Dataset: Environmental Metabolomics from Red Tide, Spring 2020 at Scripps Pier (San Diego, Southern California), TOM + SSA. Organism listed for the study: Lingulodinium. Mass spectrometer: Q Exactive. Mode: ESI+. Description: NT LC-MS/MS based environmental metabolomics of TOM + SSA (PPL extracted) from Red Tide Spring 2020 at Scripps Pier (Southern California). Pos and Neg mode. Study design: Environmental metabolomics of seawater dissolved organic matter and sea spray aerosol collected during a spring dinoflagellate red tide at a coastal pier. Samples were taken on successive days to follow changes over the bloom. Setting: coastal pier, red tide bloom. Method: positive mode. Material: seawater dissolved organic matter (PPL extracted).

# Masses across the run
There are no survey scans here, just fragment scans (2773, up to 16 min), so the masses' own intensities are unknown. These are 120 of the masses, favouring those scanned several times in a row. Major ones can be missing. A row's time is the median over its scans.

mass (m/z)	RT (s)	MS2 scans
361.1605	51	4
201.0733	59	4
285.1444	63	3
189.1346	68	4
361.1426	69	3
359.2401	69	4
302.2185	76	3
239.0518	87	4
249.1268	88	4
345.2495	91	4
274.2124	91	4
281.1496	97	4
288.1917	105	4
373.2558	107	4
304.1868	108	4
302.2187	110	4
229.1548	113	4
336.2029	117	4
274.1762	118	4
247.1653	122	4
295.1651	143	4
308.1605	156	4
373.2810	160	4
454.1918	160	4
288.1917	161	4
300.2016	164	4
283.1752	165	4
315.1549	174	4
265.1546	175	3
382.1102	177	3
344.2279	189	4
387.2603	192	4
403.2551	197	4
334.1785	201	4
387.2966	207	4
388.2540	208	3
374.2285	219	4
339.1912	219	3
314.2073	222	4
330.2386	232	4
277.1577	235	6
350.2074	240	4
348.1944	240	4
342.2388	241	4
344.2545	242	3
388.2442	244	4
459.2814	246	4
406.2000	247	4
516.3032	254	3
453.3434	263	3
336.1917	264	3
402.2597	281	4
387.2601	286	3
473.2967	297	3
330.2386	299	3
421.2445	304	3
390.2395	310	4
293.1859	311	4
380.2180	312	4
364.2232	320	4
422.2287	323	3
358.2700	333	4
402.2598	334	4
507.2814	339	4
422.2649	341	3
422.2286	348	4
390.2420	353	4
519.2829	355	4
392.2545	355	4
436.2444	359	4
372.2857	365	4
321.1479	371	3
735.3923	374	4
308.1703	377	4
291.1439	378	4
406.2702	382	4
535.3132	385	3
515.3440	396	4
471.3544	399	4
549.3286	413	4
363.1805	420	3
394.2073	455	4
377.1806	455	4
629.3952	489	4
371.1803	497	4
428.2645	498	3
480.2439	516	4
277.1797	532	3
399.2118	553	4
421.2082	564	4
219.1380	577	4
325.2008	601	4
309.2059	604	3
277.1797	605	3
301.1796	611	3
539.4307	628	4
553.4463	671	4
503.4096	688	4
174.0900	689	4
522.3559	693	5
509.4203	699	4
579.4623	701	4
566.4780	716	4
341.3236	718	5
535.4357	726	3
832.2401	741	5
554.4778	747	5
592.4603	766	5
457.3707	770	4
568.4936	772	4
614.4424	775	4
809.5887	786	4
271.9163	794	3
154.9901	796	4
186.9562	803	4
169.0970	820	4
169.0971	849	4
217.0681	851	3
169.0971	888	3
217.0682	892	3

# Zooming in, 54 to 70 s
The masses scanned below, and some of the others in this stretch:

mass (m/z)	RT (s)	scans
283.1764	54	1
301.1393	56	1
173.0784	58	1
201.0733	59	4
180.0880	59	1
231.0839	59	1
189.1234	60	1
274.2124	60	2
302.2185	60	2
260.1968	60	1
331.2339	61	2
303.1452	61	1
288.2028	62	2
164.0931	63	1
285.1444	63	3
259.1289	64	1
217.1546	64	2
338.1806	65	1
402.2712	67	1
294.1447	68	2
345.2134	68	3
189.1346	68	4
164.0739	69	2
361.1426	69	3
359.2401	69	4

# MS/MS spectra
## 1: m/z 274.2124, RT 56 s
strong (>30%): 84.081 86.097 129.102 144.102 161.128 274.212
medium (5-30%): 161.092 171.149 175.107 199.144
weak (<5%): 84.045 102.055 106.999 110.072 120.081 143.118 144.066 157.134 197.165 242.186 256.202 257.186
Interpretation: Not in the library, but it fragments like H-Lys-Leu-OH (CC(C)CC(NC(=O)C(N)CCCCN)C(=O)O) offset by +14.0157 = +CH2. 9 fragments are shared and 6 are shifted. Ion C13H28N3O3+, neutral C13H27N3O3. The scaffold is a hypothesis.
Peaks: m/z 84.045 C4H6NO+; m/z 84.081 C5H10N+; m/z 86.097 C5H12N+; m/z 102.055 C4H8NO2+; m/z 129.102 C6H13N2O+; m/z 143.118 C7H15N2O+; m/z 144.066 C6H10NO3+; m/z 144.102 C7H14NO2+; m/z 157.134 C8H17N2O+; m/z 161.092 C6H13N2O3+; m/z 161.128 C7H17N2O2+; m/z 197.165 C11H21N2O+ (loss of C2H7NO2); m/z 242.186 C12H24N3O2+ (loss of CH4O); m/z 256.202 C13H26N3O2+ (loss of H2O); m/z 257.186 C13H25N2O3+ (loss of NH3); m/z 274.212 C13H28N3O3+ (precursor)

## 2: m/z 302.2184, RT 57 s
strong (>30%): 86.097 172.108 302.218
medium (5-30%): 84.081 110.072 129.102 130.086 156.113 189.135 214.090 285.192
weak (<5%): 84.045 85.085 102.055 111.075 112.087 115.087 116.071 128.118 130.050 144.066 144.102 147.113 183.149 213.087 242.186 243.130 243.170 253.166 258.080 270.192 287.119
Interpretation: C13H28N5O3+; most likely C13H27N5O3 as [M+H]+. No structure assigned. Class: Carboxylic acids and derivatives.
Peaks: m/z 84.045 C4H6NO+; m/z 84.081 C5H10N+; m/z 86.097 C5H12N+; m/z 110.072 C5H8N3+; m/z 112.087 C5H10N3+; m/z 115.087 C5H11N2O+; m/z 116.071 C5H10NO2+; m/z 129.102 C6H13N2O+; m/z 130.086 C6H12NO2+; m/z 144.102 C7H14NO2+; m/z 147.113 C6H15N2O2+; m/z 156.113 C7H14N3O+; m/z 172.108 C7H14N3O2+; m/z 189.135 C7H17N4O2+; m/z 243.170 C12H23N2O3+ (loss of CH5N3); m/z 253.166 C12H21N4O2+; m/z 285.192 C13H25N4O3+ (loss of NH3); m/z 302.218 C13H28N5O3+ (precursor)

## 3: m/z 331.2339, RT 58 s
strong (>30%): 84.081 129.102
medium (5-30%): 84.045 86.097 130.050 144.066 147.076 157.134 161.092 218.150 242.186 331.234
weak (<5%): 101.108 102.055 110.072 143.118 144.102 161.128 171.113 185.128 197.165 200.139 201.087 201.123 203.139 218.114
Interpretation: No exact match. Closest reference: H-Lys-Leu-OH, CC(C)CC(NC(=O)C(N)CCCCN)C(=O)O ([M+H]+ 260.1969), shifted by +71.0371 (+C3H5NO). 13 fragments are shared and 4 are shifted. Formula C15H30N4O4, [M+H]+. The formula is firmer than the structure.
Peaks: m/z 84.045 C4H6NO+; m/z 84.081 C5H10N+; m/z 86.097 C5H12N+; m/z 101.108 C5H13N2+; m/z 102.055 C4H8NO2+; m/z 129.102 C6H13N2O+; m/z 130.050 C5H8NO3+; m/z 143.118 C7H15N2O+; m/z 147.076 C5H11N2O3+; m/z 157.134 C8H17N2O+; m/z 197.165 C11H21N2O+; m/z 200.139 C9H18N3O2+; m/z 201.087 C8H13N2O4+; m/z 201.123 C9H17N2O3+; m/z 203.139 C9H19N2O3+; m/z 218.114 C8H16N3O4+; m/z 218.150 C9H20N3O3+; m/z 242.186 C12H24N3O2+ (loss of C3H7NO2); m/z 331.234 C15H31N4O4+ (precursor)

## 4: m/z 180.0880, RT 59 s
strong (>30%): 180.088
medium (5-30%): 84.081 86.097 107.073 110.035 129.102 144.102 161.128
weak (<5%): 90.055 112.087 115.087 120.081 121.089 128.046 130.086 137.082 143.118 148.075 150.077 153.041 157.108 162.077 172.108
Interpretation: Ion formula probably C7H10N5O+. This spectrum alone may not be enough to confirm it.

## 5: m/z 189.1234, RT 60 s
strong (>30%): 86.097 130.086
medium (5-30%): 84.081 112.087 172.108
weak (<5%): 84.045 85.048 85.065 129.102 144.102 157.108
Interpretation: C8H17N2O3+; most likely C8H16N2O3 as [M+H]+. No structure assigned. Class: Carboxylic acids and derivatives.
Peaks: m/z 84.045 C4H6NO+; m/z 84.081 C5H10N+; m/z 86.097 C5H12N+; m/z 130.086 C6H12NO2+ (loss of C2H5NO)

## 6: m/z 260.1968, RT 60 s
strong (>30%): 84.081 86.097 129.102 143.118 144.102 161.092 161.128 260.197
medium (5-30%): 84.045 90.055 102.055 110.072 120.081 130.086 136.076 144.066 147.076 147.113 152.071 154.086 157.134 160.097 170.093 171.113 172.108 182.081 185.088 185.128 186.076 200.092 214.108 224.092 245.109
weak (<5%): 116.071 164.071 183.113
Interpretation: C12H26N3O3+; most likely C12H25N3O3 as [M+H]+. No structure assigned. Class: Carboxylic acids and derivatives.
Peaks: m/z 84.045 C4H6NO+; m/z 84.081 C5H10N+; m/z 86.097 C5H12N+; m/z 90.055 C3H8NO2+; m/z 102.055 C4H8NO2+; m/z 110.072 C5H8N3+; m/z 116.071 C5H10NO2+; m/z 129.102 C6H13N2O+; m/z 130.086 C6H12NO2+; m/z 136.076 C8H10NO+; m/z 143.118 C7H15N2O+; m/z 144.066 C6H10NO3+; m/z 144.102 C7H14NO2+; m/z 147.076 C5H11N2O3+; m/z 147.113 C6H15N2O2+; m/z 157.134 C8H17N2O+; m/z 160.097 C7H14NO3+; m/z 161.092 C6H13N2O3+ (loss of C6H13N); m/z 161.128 C7H17N2O2+ (loss of C5H9NO); m/z 171.113 C8H15N2O2+ (loss of C4H11NO); m/z 172.108 C7H14N3O2+ (loss of C5H12O); m/z 183.113 C9H15N2O2+; m/z 185.128 C9H17N2O2+ (loss of C3H9NO); m/z 260.197 C12H26N3O3+ (precursor)

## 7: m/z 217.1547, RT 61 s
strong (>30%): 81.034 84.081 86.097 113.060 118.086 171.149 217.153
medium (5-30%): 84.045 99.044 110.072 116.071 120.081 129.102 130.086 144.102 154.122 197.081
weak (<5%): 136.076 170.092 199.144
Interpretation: C10H21N2O3+; most likely C10H20N2O3 as [M+H]+. No structure assigned. Class: Carboxylic acids and derivatives.
Peaks: m/z 81.034 C5H5O+; m/z 84.045 C4H6NO+; m/z 84.081 C5H10N+; m/z 86.097 C5H12N+; m/z 99.044 C5H7O2+; m/z 113.060 C6H9O2+; m/z 116.071 C5H10NO2+; m/z 118.086 C5H12NO2+ (loss of C5H9NO); m/z 129.102 C6H13N2O+ (loss of C4H8O2); m/z 130.086 C6H12NO2+ (loss of C4H9NO); m/z 136.076 C8H10NO+; m/z 144.102 C7H14NO2+ (loss of C3H7NO); m/z 154.122 C9H16NO+ (loss of CH5NO2); m/z 171.149 C9H19N2O+ (loss of CH2O2); m/z 199.144 C10H19N2O2+ (loss of H2O); m/z 217.153 C10H21N2O3+ (precursor)

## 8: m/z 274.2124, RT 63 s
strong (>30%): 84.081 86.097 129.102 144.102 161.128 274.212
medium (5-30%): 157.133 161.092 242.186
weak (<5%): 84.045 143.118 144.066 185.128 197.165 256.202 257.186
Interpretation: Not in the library, but it fragments like isoleucyl-lysine (CCC(C)C(N)C(=O)NC(CCCCN)C(=O)O) offset by +14.0157 = +CH2. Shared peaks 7, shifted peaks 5. So [M+H]+ of C13H27N3O3. Likely change: one more CH2 (methylated form or homolog). Treat the relationship as a lead only.
Peaks: m/z 84.045 C4H6NO+; m/z 84.081 C5H10N+; m/z 86.097 C5H12N+; m/z 129.102 C6H13N2O+; m/z 143.118 C7H15N2O+; m/z 144.066 C6H10NO3+; m/z 144.102 C7H14NO2+; m/z 157.133 C8H17N2O+; m/z 161.128 C7H17N2O2+; m/z 242.186 C12H24N3O2+ (loss of CH4O); m/z 256.202 C13H26N3O2+ (loss of H2O); m/z 257.186 C13H25N2O3+ (loss of NH3); m/z 274.212 C13H28N3O3+ (precursor)

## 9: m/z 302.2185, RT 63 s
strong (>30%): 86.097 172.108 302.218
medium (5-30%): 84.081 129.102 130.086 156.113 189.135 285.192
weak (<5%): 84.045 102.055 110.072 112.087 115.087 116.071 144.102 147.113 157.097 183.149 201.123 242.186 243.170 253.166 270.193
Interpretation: C13H28N5O3+; most likely C13H27N5O3 as [M+H]+. No structure assigned. Class: Carboxylic acids and derivatives.
Peaks: m/z 84.045 C4H6NO+; m/z 84.081 C5H10N+; m/z 86.097 C5H12N+; m/z 112.087 C5H10N3+; m/z 115.087 C5H11N2O+; m/z 116.071 C5H10NO2+; m/z 129.102 C6H13N2O+; m/z 130.086 C6H12NO2+; m/z 147.113 C6H15N2O2+; m/z 156.113 C7H14N3O+; m/z 172.108 C7H14N3O2+; m/z 189.135 C7H17N4O2+; m/z 243.170 C12H23N2O3+ (loss of CH5N3); m/z 253.166 C12H21N4O2+; m/z 285.192 C13H25N4O3+ (loss of NH3); m/z 302.218 C13H28N5O3+ (precursor)

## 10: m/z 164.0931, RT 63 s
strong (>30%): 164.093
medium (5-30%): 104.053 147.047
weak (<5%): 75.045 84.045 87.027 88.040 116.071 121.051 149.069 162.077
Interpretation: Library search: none. Formula: undetermined. Fragments with one fitting formula: 116.071 C5H10NO2+, 88.040 C3H6NO2+.

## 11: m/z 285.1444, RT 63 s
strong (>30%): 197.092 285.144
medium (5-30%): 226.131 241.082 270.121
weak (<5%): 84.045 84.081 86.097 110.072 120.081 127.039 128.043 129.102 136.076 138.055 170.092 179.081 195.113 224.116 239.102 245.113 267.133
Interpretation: [M+H]+, C13H20N2O5, CC=CNC1=C(OC)C(=NCC(=O)O)CC(O)(CO)C1, Palythene [level 2] Ambiguous: CCC=NC1=C(OC)C(=NCC(=O)O)CC(O)(CO)C1 fits too. Class: Organic acids and derivatives > Carboxylic acids and derivatives.
Peaks: m/z 138.055 C7H8NO2+; m/z 179.081 C9H11N2O2+; m/z 195.113 C10H15N2O2+ (loss of C3H6O3); m/z 197.092 C9H13N2O3+ (loss of C4H8O2); m/z 226.131 C11H18N2O3+•; m/z 239.102 C11H15N2O4+ (loss of C2H6O); m/z 241.082 C10H13N2O5+ (loss of C3H8); m/z 267.133 C13H19N2O4+ (loss of H2O); m/z 270.121 C12H18N2O5+•; m/z 285.144 C13H21N2O5+ (precursor)

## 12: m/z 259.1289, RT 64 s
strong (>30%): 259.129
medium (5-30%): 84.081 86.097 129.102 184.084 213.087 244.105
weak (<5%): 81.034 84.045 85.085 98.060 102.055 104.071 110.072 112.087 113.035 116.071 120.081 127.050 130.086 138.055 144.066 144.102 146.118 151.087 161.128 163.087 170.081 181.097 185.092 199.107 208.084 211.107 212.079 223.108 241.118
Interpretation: C11H19N2O5+; most likely C11H18N2O5 as [M+H]+. No structure assigned. Class: Carboxylic acids and derivatives.
Peaks: m/z 81.034 C5H5O+; m/z 84.045 C4H6NO+; m/z 84.081 C5H10N+; m/z 86.097 C5H12N+; m/z 102.055 C4H8NO2+; m/z 113.035 C4H5N2O2+; m/z 116.071 C5H10NO2+; m/z 127.050 C5H7N2O2+; m/z 129.102 C6H13N2O+; m/z 130.086 C6H12NO2+; m/z 138.055 C7H8NO2+; m/z 144.066 C6H10NO3+; m/z 144.102 C7H14NO2+; m/z 151.087 C8H11N2O+; m/z 161.128 C7H17N2O2+ (loss of C4H2O3); m/z 163.087 C9H11N2O+; m/z 170.081 C8H12NO3+ (loss of C3H7NO2); m/z 184.084 C8H12N2O3+•; m/z 185.092 C8H13N2O3+ (loss of C3H6O2); m/z 199.107 C9H15N2O3+ (loss of C2H4O2); m/z 211.107 C10H15N2O3+ (loss of CH4O2); m/z 212.079 C9H12N2O4+•; m/z 213.087 C9H13N2O4+ (loss of C2H6O); m/z 223.108 C11H15N2O3+ (loss of 2 H2O); m/z 241.118 C11H17N2O4+ (loss of H2O); m/z 244.105 C10H16N2O5+•; m/z 259.129 C11H19N2O5+ (precursor)

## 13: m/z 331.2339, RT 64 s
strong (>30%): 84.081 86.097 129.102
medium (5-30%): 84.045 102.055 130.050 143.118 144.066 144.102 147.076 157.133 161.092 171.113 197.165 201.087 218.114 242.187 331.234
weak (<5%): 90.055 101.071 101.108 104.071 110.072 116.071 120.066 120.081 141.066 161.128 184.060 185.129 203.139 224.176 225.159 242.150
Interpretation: [M+H]+ of C15H30N4O4; a weak lead is Lys-Ala-Leu, CC(C)CC(NC(=O)C(C)NC(=O)C(N)CCCCN)C(=O)O or something close to it. Class: Polypeptides.
Peaks: m/z 84.045 C4H6NO+; m/z 84.081 C5H10N+; m/z 86.097 C5H12N+; m/z 101.108 C5H13N2+; m/z 102.055 C4H8NO2+; m/z 129.102 C6H13N2O+; m/z 130.050 C5H8NO3+; m/z 143.118 C7H15N2O+; m/z 144.066 C6H10NO3+; m/z 144.102 C7H14NO2+; m/z 147.076 C5H11N2O3+; m/z 157.133 C8H17N2O+; m/z 161.092 C6H13N2O3+; m/z 161.128 C7H17N2O2+; m/z 171.113 C8H15N2O2+; m/z 185.129 C9H17N2O2+; m/z 197.165 C11H21N2O+; m/z 201.087 C8H13N2O4+; m/z 203.139 C9H19N2O3+; m/z 218.114 C8H16N3O4+; m/z 242.187 C12H24N3O2+ (loss of C3H7NO2); m/z 331.234 C15H31N4O4+ (precursor)

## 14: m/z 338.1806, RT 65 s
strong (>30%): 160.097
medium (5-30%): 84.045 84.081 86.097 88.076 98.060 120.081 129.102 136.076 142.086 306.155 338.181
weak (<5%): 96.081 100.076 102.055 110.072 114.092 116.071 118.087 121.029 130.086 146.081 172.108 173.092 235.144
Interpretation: C14H28NO8+; most likely C14H27NO8 as [M+H]+. No structure assigned. Class: Organooxygen compounds.
Peaks: m/z 84.045 C4H6NO+; m/z 84.081 C5H10N+; m/z 86.097 C5H12N+; m/z 88.076 C4H10NO+; m/z 98.060 C5H8NO+; m/z 102.055 C4H8NO2+; m/z 118.087 C5H12NO2+; m/z 136.076 C8H10NO+; m/z 142.086 C7H12NO2+; m/z 160.097 C7H14NO3+; m/z 306.155 C13H24NO7+ (loss of CH4O); m/z 338.181 C14H28NO8+ (precursor)

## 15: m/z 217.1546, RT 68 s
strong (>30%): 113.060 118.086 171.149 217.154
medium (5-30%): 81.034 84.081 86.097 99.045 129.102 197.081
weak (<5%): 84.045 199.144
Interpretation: C10H21N2O3+; most likely C10H20N2O3 as [M+H]+. No structure assigned. Class: Carboxylic acids and derivatives.
Peaks: m/z 81.034 C5H5O+; m/z 84.045 C4H6NO+; m/z 84.081 C5H10N+; m/z 86.097 C5H12N+; m/z 99.045 C5H7O2+; m/z 113.060 C6H9O2+; m/z 118.086 C5H12NO2+ (loss of C5H9NO); m/z 129.102 C6H13N2O+ (loss of C4H8O2); m/z 171.149 C9H19N2O+ (loss of CH2O2); m/z 199.144 C10H19N2O2+ (loss of H2O); m/z 217.154 C10H21N2O3+ (precursor)

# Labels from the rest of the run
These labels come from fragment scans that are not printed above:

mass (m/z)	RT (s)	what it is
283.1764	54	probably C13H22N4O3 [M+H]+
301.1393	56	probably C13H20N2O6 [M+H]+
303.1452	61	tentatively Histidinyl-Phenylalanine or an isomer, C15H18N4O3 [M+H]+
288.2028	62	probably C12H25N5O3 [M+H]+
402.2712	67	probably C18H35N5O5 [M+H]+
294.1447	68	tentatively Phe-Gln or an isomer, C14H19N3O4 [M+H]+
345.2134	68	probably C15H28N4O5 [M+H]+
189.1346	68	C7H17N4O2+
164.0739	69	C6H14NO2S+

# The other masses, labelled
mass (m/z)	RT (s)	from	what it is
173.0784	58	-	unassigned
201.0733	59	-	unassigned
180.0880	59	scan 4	tentatively C7H10N5O+
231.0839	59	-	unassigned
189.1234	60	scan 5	probably C8H16N2O3 [M+H]+
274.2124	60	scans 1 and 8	probably C13H27N3O3 [M+H]+
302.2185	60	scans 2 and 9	probably C13H27N5O3 [M+H]+
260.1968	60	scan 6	probably C12H25N3O3 [M+H]+
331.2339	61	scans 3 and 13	tentatively Lys-Ala-Leu or an isomer, C15H30N4O4 [M+H]+
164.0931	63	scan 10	unassigned
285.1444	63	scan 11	putatively Palythene or an isomer, C13H20N2O5 [M+H]+
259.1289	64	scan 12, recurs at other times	probably C11H18N2O5 [M+H]+ (perhaps background, or a peak's tail)
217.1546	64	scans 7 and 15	probably C10H20N2O3 [M+H]+
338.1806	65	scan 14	probably C14H27NO8 [M+H]+
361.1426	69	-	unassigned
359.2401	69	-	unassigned